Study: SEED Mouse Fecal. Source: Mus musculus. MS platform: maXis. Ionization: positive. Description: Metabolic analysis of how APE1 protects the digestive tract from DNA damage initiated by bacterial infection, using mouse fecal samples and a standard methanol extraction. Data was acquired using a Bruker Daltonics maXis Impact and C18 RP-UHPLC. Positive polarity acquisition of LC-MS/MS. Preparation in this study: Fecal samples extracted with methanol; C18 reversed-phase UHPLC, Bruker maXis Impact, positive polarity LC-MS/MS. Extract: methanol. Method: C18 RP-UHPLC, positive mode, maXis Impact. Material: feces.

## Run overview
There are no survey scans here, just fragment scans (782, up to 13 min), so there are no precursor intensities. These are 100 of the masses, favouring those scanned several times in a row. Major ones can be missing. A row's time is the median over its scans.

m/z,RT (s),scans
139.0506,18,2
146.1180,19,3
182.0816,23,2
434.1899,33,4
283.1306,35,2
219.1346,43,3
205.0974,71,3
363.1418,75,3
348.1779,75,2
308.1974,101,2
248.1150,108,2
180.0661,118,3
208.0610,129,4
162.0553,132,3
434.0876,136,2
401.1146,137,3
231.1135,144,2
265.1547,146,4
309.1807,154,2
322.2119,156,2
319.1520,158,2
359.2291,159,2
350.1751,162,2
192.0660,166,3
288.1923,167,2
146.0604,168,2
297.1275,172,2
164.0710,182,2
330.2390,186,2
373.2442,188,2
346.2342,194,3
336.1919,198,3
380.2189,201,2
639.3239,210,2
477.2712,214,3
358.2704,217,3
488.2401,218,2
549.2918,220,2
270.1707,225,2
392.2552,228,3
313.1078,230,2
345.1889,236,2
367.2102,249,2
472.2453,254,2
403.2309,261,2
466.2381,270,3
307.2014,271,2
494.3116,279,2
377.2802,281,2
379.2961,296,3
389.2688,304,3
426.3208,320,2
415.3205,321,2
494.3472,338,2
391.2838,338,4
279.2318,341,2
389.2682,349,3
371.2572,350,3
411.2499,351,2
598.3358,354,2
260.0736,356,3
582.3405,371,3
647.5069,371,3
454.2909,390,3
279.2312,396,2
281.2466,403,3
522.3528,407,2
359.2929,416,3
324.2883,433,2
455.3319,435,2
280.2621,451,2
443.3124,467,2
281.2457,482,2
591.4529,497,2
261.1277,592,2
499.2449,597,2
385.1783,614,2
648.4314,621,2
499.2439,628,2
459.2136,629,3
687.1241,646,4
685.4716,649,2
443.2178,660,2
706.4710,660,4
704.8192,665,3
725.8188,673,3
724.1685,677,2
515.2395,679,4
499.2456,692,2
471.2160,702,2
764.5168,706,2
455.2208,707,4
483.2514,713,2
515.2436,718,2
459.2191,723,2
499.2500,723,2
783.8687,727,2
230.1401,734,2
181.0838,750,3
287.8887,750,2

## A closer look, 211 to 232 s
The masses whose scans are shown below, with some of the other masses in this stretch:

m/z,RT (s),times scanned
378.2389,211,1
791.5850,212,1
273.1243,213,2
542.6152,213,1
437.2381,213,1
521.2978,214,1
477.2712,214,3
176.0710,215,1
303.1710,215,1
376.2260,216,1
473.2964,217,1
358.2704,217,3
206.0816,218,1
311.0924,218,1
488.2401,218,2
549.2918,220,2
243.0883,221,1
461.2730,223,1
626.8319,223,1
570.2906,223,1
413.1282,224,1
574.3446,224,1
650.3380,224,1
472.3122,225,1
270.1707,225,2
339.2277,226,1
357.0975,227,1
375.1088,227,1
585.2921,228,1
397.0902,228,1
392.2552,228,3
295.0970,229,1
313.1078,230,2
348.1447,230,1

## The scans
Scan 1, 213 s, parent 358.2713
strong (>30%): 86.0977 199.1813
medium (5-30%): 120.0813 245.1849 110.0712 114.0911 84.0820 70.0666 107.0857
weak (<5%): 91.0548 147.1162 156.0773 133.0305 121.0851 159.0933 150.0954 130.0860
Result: [M+H]+ of C18H35N3O4; a weak lead is Leu-leu-leu, CC(C)CC(N)C(=O)NC(CC(C)C)C(=O)NC(CC(C)C)C(=O)O or something close to it. Estimated probability 0.51.
Candidates for C18H35N3O4 [M+H]+, with the chance of each: 19% Leu-leu-leu, CC(C)CC(N)C(=O)NC(CC(C)C)C(=O)NC(CC(C)C)C(=O)O | 5% Ile-Ile-Ile, CCC(C)C(N)C(=O)NC(C(=O)NC(C(=O)O)C(C)CC)C(C)CC | 76% something else
Annotated peaks: m/z 245.1849 C12H25N2O3+ loss of C6H11NO | m/z 199.1813 C11H23N2O+ loss of C7H13NO3 | m/z 159.0933 C10H11N2+ | m/z 156.0773 C6H10N3O2+ | m/z 147.1162 C11H15+ | m/z 130.0860 C6H12NO2+ | m/z 120.0813 C8H10N+ | m/z 114.0911 C6H12NO+ | m/z 110.0712 C5H8N3+ | m/z 107.0857 C8H11+ | m/z 91.0548 C7H7+ | m/z 86.0977 C5H12N+ | m/z 84.0820 C5H10N+ | m/z 70.0666 C4H8N+

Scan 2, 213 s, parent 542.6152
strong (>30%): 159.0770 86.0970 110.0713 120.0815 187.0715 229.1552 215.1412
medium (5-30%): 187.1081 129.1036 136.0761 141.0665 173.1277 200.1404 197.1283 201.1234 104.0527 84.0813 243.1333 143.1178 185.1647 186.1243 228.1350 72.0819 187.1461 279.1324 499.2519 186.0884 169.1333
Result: Small ions: 86.0970 C5H12N+, 84.0813 C5H10N+, 72.0819 C4H10N+. Often a marker: 86.0970 (leucine or isoleucine immonium), 84.0813 (lysine or pipecolate immonium); isomers are possible. No formula scored well. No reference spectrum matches.

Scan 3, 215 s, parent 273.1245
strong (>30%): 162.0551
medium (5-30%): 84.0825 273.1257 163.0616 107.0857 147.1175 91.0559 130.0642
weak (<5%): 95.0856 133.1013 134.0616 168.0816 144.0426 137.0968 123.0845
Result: Small ions: 84.0825 C5H10N+. Often a marker: 84.0825 (lysine or pipecolate immonium); isomers are possible. Ranked ion formulas (unconfirmed): C15H17N2O3+, score 0.35. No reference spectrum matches.

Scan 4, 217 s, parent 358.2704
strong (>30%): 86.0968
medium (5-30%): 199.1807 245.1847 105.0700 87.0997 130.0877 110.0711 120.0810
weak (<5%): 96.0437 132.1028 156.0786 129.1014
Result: Ion C18H36N3O4+, likely [M+H]+ of C18H35N3O4; structure open. Estimated probability 0.94.
Candidates for C18H35N3O4 [M+H]+, with the chance of each: 13% Leu-leu-leu, CC(C)CC(N)C(=O)NC(CC(C)C)C(=O)NC(CC(C)C)C(=O)O | 4% Leu-Leu-Ile, CCC(C)C(NC(=O)C(CC(C)C)NC(=O)C(N)CC(C)C)C(=O)O | 3% Ile-Ile-Ile, CCC(C)C(N)C(=O)NC(C(=O)NC(C(=O)O)C(C)CC)C(C)CC | 80% something else
Annotated peaks: m/z 245.1847 C12H25N2O3+ loss of C6H11NO | m/z 199.1807 C11H23N2O+ loss of C7H13NO3 | m/z 132.1028 C6H14NO2+ | m/z 130.0877 C6H12NO2+ | m/z 129.1014 C6H13N2O+ | m/z 120.0810 C8H10N+ | m/z 110.0711 C5H8N3+ | m/z 105.0700 C8H9+ | m/z 96.0437 C5H6NO+ | m/z 86.0968 C5H12N+

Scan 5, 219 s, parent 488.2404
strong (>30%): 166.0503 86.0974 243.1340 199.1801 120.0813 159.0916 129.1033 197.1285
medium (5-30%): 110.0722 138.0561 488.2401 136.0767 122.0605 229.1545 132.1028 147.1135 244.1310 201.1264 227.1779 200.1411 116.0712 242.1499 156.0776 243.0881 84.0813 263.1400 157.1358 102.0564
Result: Small ions: 116.0712 C5H10NO2+, 102.0564 C4H8NO2+, 86.0974 C5H12N+, 84.0813 C5H10N+. Often a marker: 86.0974 (leucine or isoleucine immonium); isomers are possible. No formula scored well. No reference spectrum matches.

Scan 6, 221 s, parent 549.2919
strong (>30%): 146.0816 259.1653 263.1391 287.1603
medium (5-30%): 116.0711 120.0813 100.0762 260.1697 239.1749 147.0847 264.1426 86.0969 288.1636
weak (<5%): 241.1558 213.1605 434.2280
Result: Best ion formula, uncertain: C27H41N4O8+. Estimated probability 0.63.
Annotated peaks: m/z 434.2280 C22H32N3O6+ loss of C5H9NO2 | m/z 287.1603 C13H23N2O5+ | m/z 263.1391 C14H19N2O3+ | m/z 259.1653 C12H23N2O4+ | m/z 241.1558 C12H21N2O3+ | m/z 239.1749 C13H23N2O2+ | m/z 213.1605 C11H21N2O2+ | m/z 146.0816 C6H12NO3+ | m/z 120.0813 C8H10N+ | m/z 116.0711 C5H10NO2+ | m/z 100.0762 C5H10NO+ | m/z 86.0969 C5H12N+

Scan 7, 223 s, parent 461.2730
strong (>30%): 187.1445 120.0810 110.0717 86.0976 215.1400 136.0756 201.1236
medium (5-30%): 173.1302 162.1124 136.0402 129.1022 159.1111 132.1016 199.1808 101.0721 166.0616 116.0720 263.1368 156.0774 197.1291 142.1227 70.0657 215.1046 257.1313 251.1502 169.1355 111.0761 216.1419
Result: Small ions: 169.1355 C9H17N2O+, 116.0720 C5H10NO2+, 101.0721 C4H9N2O+, 86.0976 C5H12N+, 70.0657 C4H8N+. Often a marker: 86.0976 (leucine or isoleucine immonium); isomers are possible. No formula scored well. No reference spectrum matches.

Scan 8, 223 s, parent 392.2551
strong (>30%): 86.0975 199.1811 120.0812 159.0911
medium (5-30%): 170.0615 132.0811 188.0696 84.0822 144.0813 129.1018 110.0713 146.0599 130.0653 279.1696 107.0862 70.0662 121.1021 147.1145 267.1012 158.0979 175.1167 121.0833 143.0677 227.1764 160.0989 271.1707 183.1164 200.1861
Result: Ion C21H34N3O4+, likely [M+H]+ of C21H33N3O4; structure open. Estimated probability 0.86.
Candidates for C21H33N3O4 [M+H]+, with the chance of each: 8% Leu-Leu-Phe, CC(C)CC(N)C(=O)NC(CC(C)C)C(=O)NC(Cc1ccccc1)C(=O)O | 4% Ile-Leu-Phe, CCC(C)C(N)C(=O)NC(CC(C)C)C(=O)NC(Cc1ccccc1)C(=O)O | 3% Leu-Ile-Phe, CCC(C)C(NC(=O)C(N)CC(C)C)C(=O)NC(Cc1ccccc1)C(=O)O | 85% something else
Annotated peaks: m/z 279.1696 C15H23N2O3+ loss of C6H11NO | m/z 271.1707 C18H23O2+ loss of C3H11N3O2 | m/z 227.1764 C12H23N2O2+ loss of C9H11NO2 | m/z 199.1811 C11H23N2O+ loss of C10H11NO3 | m/z 188.0696 C11H10NO2+ | m/z 183.1164 C14H15+ | m/z 170.0615 C11H8NO+ | m/z 159.0911 C10H11N2+ | m/z 158.0979 C11H12N+ | m/z 147.1145 C6H15N2O2+ | m/z 146.0599 C9H8NO+ | m/z 144.0813 C10H10N+ | m/z 132.0811 C9H10N+ | m/z 130.0653 C9H8N+ | m/z 129.1018 C6H13N2O+ | m/z 121.1021 C9H13+ | m/z 120.0812 C8H10N+ | m/z 110.0713 C5H8N3+ | m/z 107.0862 C8H11+ | m/z 86.0975 C5H12N+ | m/z 84.0822 C5H10N+ | m/z 70.0662 C4H8N+

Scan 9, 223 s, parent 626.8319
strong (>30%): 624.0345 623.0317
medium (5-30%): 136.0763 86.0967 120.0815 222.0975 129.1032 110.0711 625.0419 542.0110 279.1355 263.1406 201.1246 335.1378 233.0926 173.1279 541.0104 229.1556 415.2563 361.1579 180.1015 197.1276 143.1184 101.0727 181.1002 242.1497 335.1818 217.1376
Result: Small ions: 101.0727 C4H9N2O+, 86.0967 C5H12N+. Often a marker: 86.0967 (leucine or isoleucine immonium); isomers are possible. No formula scored well. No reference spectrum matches.

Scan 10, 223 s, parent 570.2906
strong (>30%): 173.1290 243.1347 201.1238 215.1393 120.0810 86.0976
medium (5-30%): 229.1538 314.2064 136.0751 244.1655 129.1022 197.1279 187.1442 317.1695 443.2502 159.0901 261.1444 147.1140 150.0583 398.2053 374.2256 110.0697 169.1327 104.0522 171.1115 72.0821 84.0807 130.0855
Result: Small ions: 86.0976 C5H12N+, 84.0807 C5H10N+, 72.0821 C4H10N+. Often a marker: 86.0976 (leucine or isoleucine immonium); isomers are possible. No formula scored well. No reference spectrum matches.

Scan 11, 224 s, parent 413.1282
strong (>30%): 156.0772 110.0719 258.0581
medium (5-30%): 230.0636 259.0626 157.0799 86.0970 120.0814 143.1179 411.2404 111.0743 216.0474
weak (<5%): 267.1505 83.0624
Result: Small ions: 86.0970 C5H12N+. Ranked ion formulas (unconfirmed): C20H21N4O4S+, score 0.18. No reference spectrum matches.

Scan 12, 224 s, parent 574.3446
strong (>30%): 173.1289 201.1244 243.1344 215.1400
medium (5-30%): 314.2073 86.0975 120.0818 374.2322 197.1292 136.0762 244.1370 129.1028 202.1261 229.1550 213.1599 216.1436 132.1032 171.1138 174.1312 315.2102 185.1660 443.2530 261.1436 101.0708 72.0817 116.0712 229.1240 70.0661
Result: Ion C26H48N5O9+, likely [M+H]+ of C26H47N5O9; structure open. Estimated probability 0.98.
Annotated peaks: m/z 374.2322 C17H32N3O6+ | m/z 261.1436 C11H21N2O5+ | m/z 243.1344 C11H19N2O4+ | m/z 229.1550 C11H21N2O3+ | m/z 229.1240 C15H17O2+ | m/z 215.1400 C10H19N2O3+ | m/z 213.1599 C11H21N2O2+ | m/z 201.1244 C9H17N2O3+ | m/z 197.1292 C10H17N2O2+ | m/z 185.1660 C10H21N2O+ | m/z 173.1289 C8H17N2O2+ | m/z 171.1138 C8H15N2O2+ | m/z 136.0762 C8H10NO+ | m/z 132.1032 C6H14NO2+ | m/z 129.1028 C6H13N2O+ | m/z 120.0818 C8H10N+ | m/z 116.0712 C5H10NO2+ | m/z 101.0708 C4H9N2O+ | m/z 86.0975 C5H12N+ | m/z 72.0817 C4H10N+ | m/z 70.0661 C4H8N+

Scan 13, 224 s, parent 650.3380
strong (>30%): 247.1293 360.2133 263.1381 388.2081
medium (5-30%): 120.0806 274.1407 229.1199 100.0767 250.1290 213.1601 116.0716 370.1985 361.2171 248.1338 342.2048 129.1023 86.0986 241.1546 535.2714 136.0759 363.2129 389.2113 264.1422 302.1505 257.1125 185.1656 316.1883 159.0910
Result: Ion C31H48N5O10+, likely [M+H]+ of C31H47N5O10; structure open. Estimated probability 0.79. Likely class: Carboxylic acids and derivatives.
Annotated peaks: m/z 302.1505 C16H20N3O3+ | m/z 274.1407 C11H20N3O5+ | m/z 247.1293 C10H19N2O5+ | m/z 241.1546 C12H21N2O3+ | m/z 213.1601 C11H21N2O2+ | m/z 185.1656 C10H21N2O+ | m/z 159.0910 C10H11N2+ | m/z 136.0759 C8H10NO+ | m/z 129.1023 C6H13N2O+ | m/z 120.0806 C8H10N+ | m/z 116.0716 C5H10NO2+ | m/z 100.0767 C5H10NO+

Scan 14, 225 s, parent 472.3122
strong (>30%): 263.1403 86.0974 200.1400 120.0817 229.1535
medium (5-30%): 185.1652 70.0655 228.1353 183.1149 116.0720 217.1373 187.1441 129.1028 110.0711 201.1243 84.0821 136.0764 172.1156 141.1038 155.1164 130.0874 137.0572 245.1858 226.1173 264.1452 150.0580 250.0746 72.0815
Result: Ion C22H42N5O6+, likely [M+H]+ of C22H41N5O6; structure open. Estimated probability 0.74.
Annotated peaks: m/z 245.1858 C12H25N2O3+ | m/z 229.1535 C11H21N2O3+ | m/z 228.1353 C10H18N3O3+ | m/z 201.1243 C9H17N2O3+ | m/z 200.1400 C9H18N3O2+ | m/z 187.1441 C9H19N2O2+ | m/z 185.1652 C10H21N2O+ | m/z 141.1038 C7H13N2O+ | m/z 137.0572 C3H9N2O4+ | m/z 136.0764 C8H10NO+ | m/z 130.0874 C6H12NO2+ | m/z 129.1028 C6H13N2O+ | m/z 120.0817 C8H10N+ | m/z 116.0720 C5H10NO2+ | m/z 110.0711 C5H8N3+ | m/z 86.0974 C5H12N+ | m/z 84.0821 C5H10N+ | m/z 72.0815 C4H10N+ | m/z 70.0655 C4H8N+

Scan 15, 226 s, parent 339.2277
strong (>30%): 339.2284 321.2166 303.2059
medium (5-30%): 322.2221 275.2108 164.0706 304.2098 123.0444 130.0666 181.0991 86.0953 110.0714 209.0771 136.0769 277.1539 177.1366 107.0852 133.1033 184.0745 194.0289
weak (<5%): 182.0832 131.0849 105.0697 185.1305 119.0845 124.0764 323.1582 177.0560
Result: Best ion formula, uncertain: C18H31N2O4+. Estimated probability 0.54.
Annotated peaks: m/z 339.2284 precursor | m/z 321.2166 C18H29N2O3+ loss of H2O | m/z 303.2059 C18H27N2O2+ loss of 2 H2O | m/z 277.1539 C15H21N2O3+ | m/z 275.2108 C17H27N2O+ loss of CH2O2 + H2O | m/z 185.1305 C9H17N2O2+ loss of C9H14O2 | m/z 182.0832 C9H12NO3+ loss of C9H19NO | m/z 181.0991 C9H13N2O2+ loss of C9H18O2 | m/z 177.0560 C10H9O3+ | m/z 164.0706 C9H10NO2+ loss of C9H21NO2 | m/z 136.0769 C8H10NO+ | m/z 133.1033 C10H13+ | m/z 131.0849 C10H11+ | m/z 130.0666 C9H8N+ | m/z 124.0764 C7H10NO+ | m/z 123.0444 C7H7O2+ | m/z 119.0845 C9H11+ | m/z 107.0852 C8H11+ | m/z 105.0697 C8H9+ | m/z 86.0953 C5H12N+

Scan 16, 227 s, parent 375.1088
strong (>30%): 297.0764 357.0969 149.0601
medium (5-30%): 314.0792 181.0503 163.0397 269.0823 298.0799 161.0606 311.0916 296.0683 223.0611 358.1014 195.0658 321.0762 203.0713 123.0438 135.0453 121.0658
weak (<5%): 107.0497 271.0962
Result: Ion C19H19O8+, likely [M+H]+ of C19H18O8; structure open. Estimated probability 0.89.
Annotated peaks: m/z 357.0969 C19H17O7+ loss of H2O | m/z 321.0762 C19H13O5+ loss of 3 H2O | m/z 311.0916 C18H15O5+ loss of CH2O2 + H2O | m/z 297.0764 C17H13O5+ loss of C2H6O3 | m/z 271.0962 C16H15O4+ loss of C3H4O4 | m/z 269.0823 C16H13O4+ loss of C3H6O4 | m/z 223.0611 C11H11O5+ loss of C8H8O3 | m/z 203.0713 C12H11O3+ loss of C7H8O5 | m/z 195.0658 C10H11O4+ loss of C9H8O4 | m/z 181.0503 C9H9O4+ loss of C10H10O4 | m/z 163.0397 C9H7O3+ | m/z 161.0606 C10H9O2+ | m/z 149.0601 C9H9O2+ | m/z 135.0453 C8H7O2+ | m/z 123.0438 C7H7O2+ | m/z 121.0658 C8H9O+ | m/z 107.0497 C7H7O+

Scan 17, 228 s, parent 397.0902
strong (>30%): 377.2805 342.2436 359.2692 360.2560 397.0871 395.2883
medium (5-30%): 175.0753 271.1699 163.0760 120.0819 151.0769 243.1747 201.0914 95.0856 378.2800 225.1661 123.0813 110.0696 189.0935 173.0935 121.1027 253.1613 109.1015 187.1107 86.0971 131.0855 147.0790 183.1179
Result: Elutes with scan 16, and together they fit one molecule, C19H18O8, as [M+H]+ there and [M+Na]+ here. Going by this scan only: Small ions: 121.1027 C9H13+, 86.0971 C5H12N+. No formula scored well. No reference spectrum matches.

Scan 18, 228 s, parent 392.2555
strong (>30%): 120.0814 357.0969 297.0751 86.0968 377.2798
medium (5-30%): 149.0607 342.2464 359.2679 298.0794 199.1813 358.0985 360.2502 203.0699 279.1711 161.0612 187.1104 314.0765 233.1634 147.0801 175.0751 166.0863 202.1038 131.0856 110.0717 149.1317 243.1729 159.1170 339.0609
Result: Ion C21H34N3O4+, likely [M+H]+ of C21H33N3O4; structure open. This scan alone may not settle the call. Estimated probability 0.72.
Candidates for C21H33N3O4 [M+H]+, with the chance of each: 12% Leu-Phe-Leu, CC(C)CC(N)C(=O)NC(Cc1ccccc1)C(=O)NC(CC(C)C)C(=O)O | 9% Ile-Phe-Leu, CCC(C)C(N)C(=O)NC(Cc1ccccc1)C(=O)NC(CC(C)C)C(=O)O | 7% Phe-Leu-Leu, CC(C)CC(NC(=O)C(CC(C)C)NC(=O)C(N)Cc1ccccc1)C(=O)O | 6% Phe-Leu-Ile, CCC(C)C(NC(=O)C(CC(C)C)NC(=O)C(N)Cc1ccccc1)C(=O)O | 5% Phe-Ile-Leu, CCC(C)C(NC(=O)C(N)Cc1ccccc1)C(=O)NC(CC(C)C)C(=O)O | 61% something else
Annotated peaks: m/z 279.1711 C15H23N2O3+ loss of C6H11NO | m/z 233.1634 C14H21N2O+ loss of C7H13NO3 | m/z 203.0699 C12H11O3+ loss of C9H23N3O | m/z 199.1813 C11H23N2O+ loss of C10H11NO3 | m/z 175.0751 C11H11O2+ | m/z 166.0863 C9H12NO2+ | m/z 161.0612 C10H9O2+ | m/z 159.1170 C12H15+ | m/z 149.1317 C11H17+ | m/z 149.0607 C9H9O2+ | m/z 147.0801 C10H11O+ | m/z 131.0856 C10H11+ | m/z 120.0814 C8H10N+ | m/z 110.0717 C5H8N3+ | m/z 86.0968 C5H12N+

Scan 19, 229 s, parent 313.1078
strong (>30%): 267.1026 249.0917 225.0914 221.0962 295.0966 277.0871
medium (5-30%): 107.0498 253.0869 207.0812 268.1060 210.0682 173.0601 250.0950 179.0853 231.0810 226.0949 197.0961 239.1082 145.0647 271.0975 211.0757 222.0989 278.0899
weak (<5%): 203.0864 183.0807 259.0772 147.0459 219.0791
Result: Ion C18H17O5+, likely [M+H]+ of C18H16O5; structure open. Estimated probability 0.90.
Annotated peaks: m/z 295.0966 C18H15O4+ loss of H2O | m/z 277.0871 C18H13O3+ loss of 2 H2O | m/z 271.0975 C16H15O4+ loss of C2H2O | m/z 267.1026 C17H15O3+ loss of CH2O2 | m/z 259.0772 C18H11O2+ loss of 3 H2O | m/z 253.0869 C16H13O3+ loss of C2H4O2 | m/z 249.0917 C17H13O2+ loss of CH2O2 + H2O | m/z 239.1082 C16H15O2+ loss of C2H2O3 | m/z 231.0810 C17H11O+ | m/z 225.0914 C15H13O2+ loss of C3H4O3 | m/z 221.0962 C16H13O+ loss of C2H4O4 | m/z 219.0791 C16H11O+ loss of C2H6O4 | m/z 211.0757 C14H11O2+ loss of C4H6O3 | m/z 207.0812 C15H11O+ loss of C3H6O4 | m/z 203.0864 C16H11+ loss of C2H6O5 | m/z 197.0961 C14H13O+ loss of C4H4O4 | m/z 183.0807 C13H11O+ loss of C5H6O4 | m/z 179.0853 C14H11+ loss of C4H6O5 | m/z 173.0601 C11H9O2+ loss of C7H8O3 | m/z 147.0459 C9H7O2+ loss of C9H10O3 | m/z 145.0647 C10H9O+ loss of C8H8O4 | m/z 107.0498 C7H7O+

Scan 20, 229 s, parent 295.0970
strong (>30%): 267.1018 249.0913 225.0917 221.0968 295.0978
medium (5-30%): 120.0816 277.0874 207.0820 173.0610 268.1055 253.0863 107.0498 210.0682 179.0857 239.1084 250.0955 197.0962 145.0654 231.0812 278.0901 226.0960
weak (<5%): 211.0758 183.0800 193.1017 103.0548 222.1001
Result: Comes out with scan 19, and the two masses fit one molecule, C18H16O5, as [M+H]+ there and [M+H-H2O]+ here. Without that clue: Neutral losses: H2O to 277.0874, CO to 267.1018, CH2O2 to 249.0913, C2H2O3 to 221.0968. Ranked ion formulas (unconfirmed): C10H19N2O6S+, score 0.23; C13H16ClN4O2+, score 0.14. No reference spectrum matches. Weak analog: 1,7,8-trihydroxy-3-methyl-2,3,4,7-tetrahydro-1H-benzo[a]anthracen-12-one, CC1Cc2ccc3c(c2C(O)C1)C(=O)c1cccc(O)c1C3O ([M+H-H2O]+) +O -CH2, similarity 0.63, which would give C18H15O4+.

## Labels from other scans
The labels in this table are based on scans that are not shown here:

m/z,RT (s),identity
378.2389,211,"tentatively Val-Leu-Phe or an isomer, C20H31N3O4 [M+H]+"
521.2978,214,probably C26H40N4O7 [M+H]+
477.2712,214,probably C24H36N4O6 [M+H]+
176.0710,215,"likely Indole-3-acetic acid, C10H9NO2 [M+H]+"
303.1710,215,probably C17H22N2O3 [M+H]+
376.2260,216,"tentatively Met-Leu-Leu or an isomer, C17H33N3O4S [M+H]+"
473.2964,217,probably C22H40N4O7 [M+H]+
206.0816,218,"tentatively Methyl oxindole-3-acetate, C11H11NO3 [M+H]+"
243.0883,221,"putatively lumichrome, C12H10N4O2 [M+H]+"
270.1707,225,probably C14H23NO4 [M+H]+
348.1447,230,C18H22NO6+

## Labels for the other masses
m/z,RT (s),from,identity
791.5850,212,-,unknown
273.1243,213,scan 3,unknown
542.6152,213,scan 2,unknown
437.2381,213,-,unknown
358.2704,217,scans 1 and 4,"tentatively Leu-leu-leu or an isomer, C18H35N3O4 [M+H]+"
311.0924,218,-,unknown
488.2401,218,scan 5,unknown
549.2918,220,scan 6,tentatively C27H41N4O8+
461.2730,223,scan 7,unknown
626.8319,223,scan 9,unknown
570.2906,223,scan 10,unknown
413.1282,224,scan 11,unknown
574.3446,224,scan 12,probably C26H47N5O9 [M+H]+
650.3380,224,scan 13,probably C31H47N5O10 [M+H]+
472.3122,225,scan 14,probably C22H41N5O6 [M+H]+
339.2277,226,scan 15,tentatively C18H31N2O4+
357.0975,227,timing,probably [M+H-H2O]+ of the molecule that gives 375.1088 (C19H18O8)
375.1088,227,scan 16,probably C19H18O8 [M+H]+
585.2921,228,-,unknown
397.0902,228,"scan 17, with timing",probably [M+Na]+ of the molecule that gives 375.1088 (C19H18O8)
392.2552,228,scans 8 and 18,probably C21H33N3O4 [M+H]+
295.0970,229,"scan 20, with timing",probably [M+H-H2O]+ of the molecule that gives 313.1078 (C18H16O5)
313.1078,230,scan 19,probably C18H16O5 [M+H]+

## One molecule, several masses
- At 227 s, 3 masses probably come from one molecule, C19H18O8: 375.1088 [M+H]+, 397.0902 [M+Na]+ and 357.0975 [M+H-H2O]+.
- At 230 s, 2 masses probably come from one molecule, C18H16O5: 313.1078 [M+H]+ and 295.0970 [M+H-H2O]+.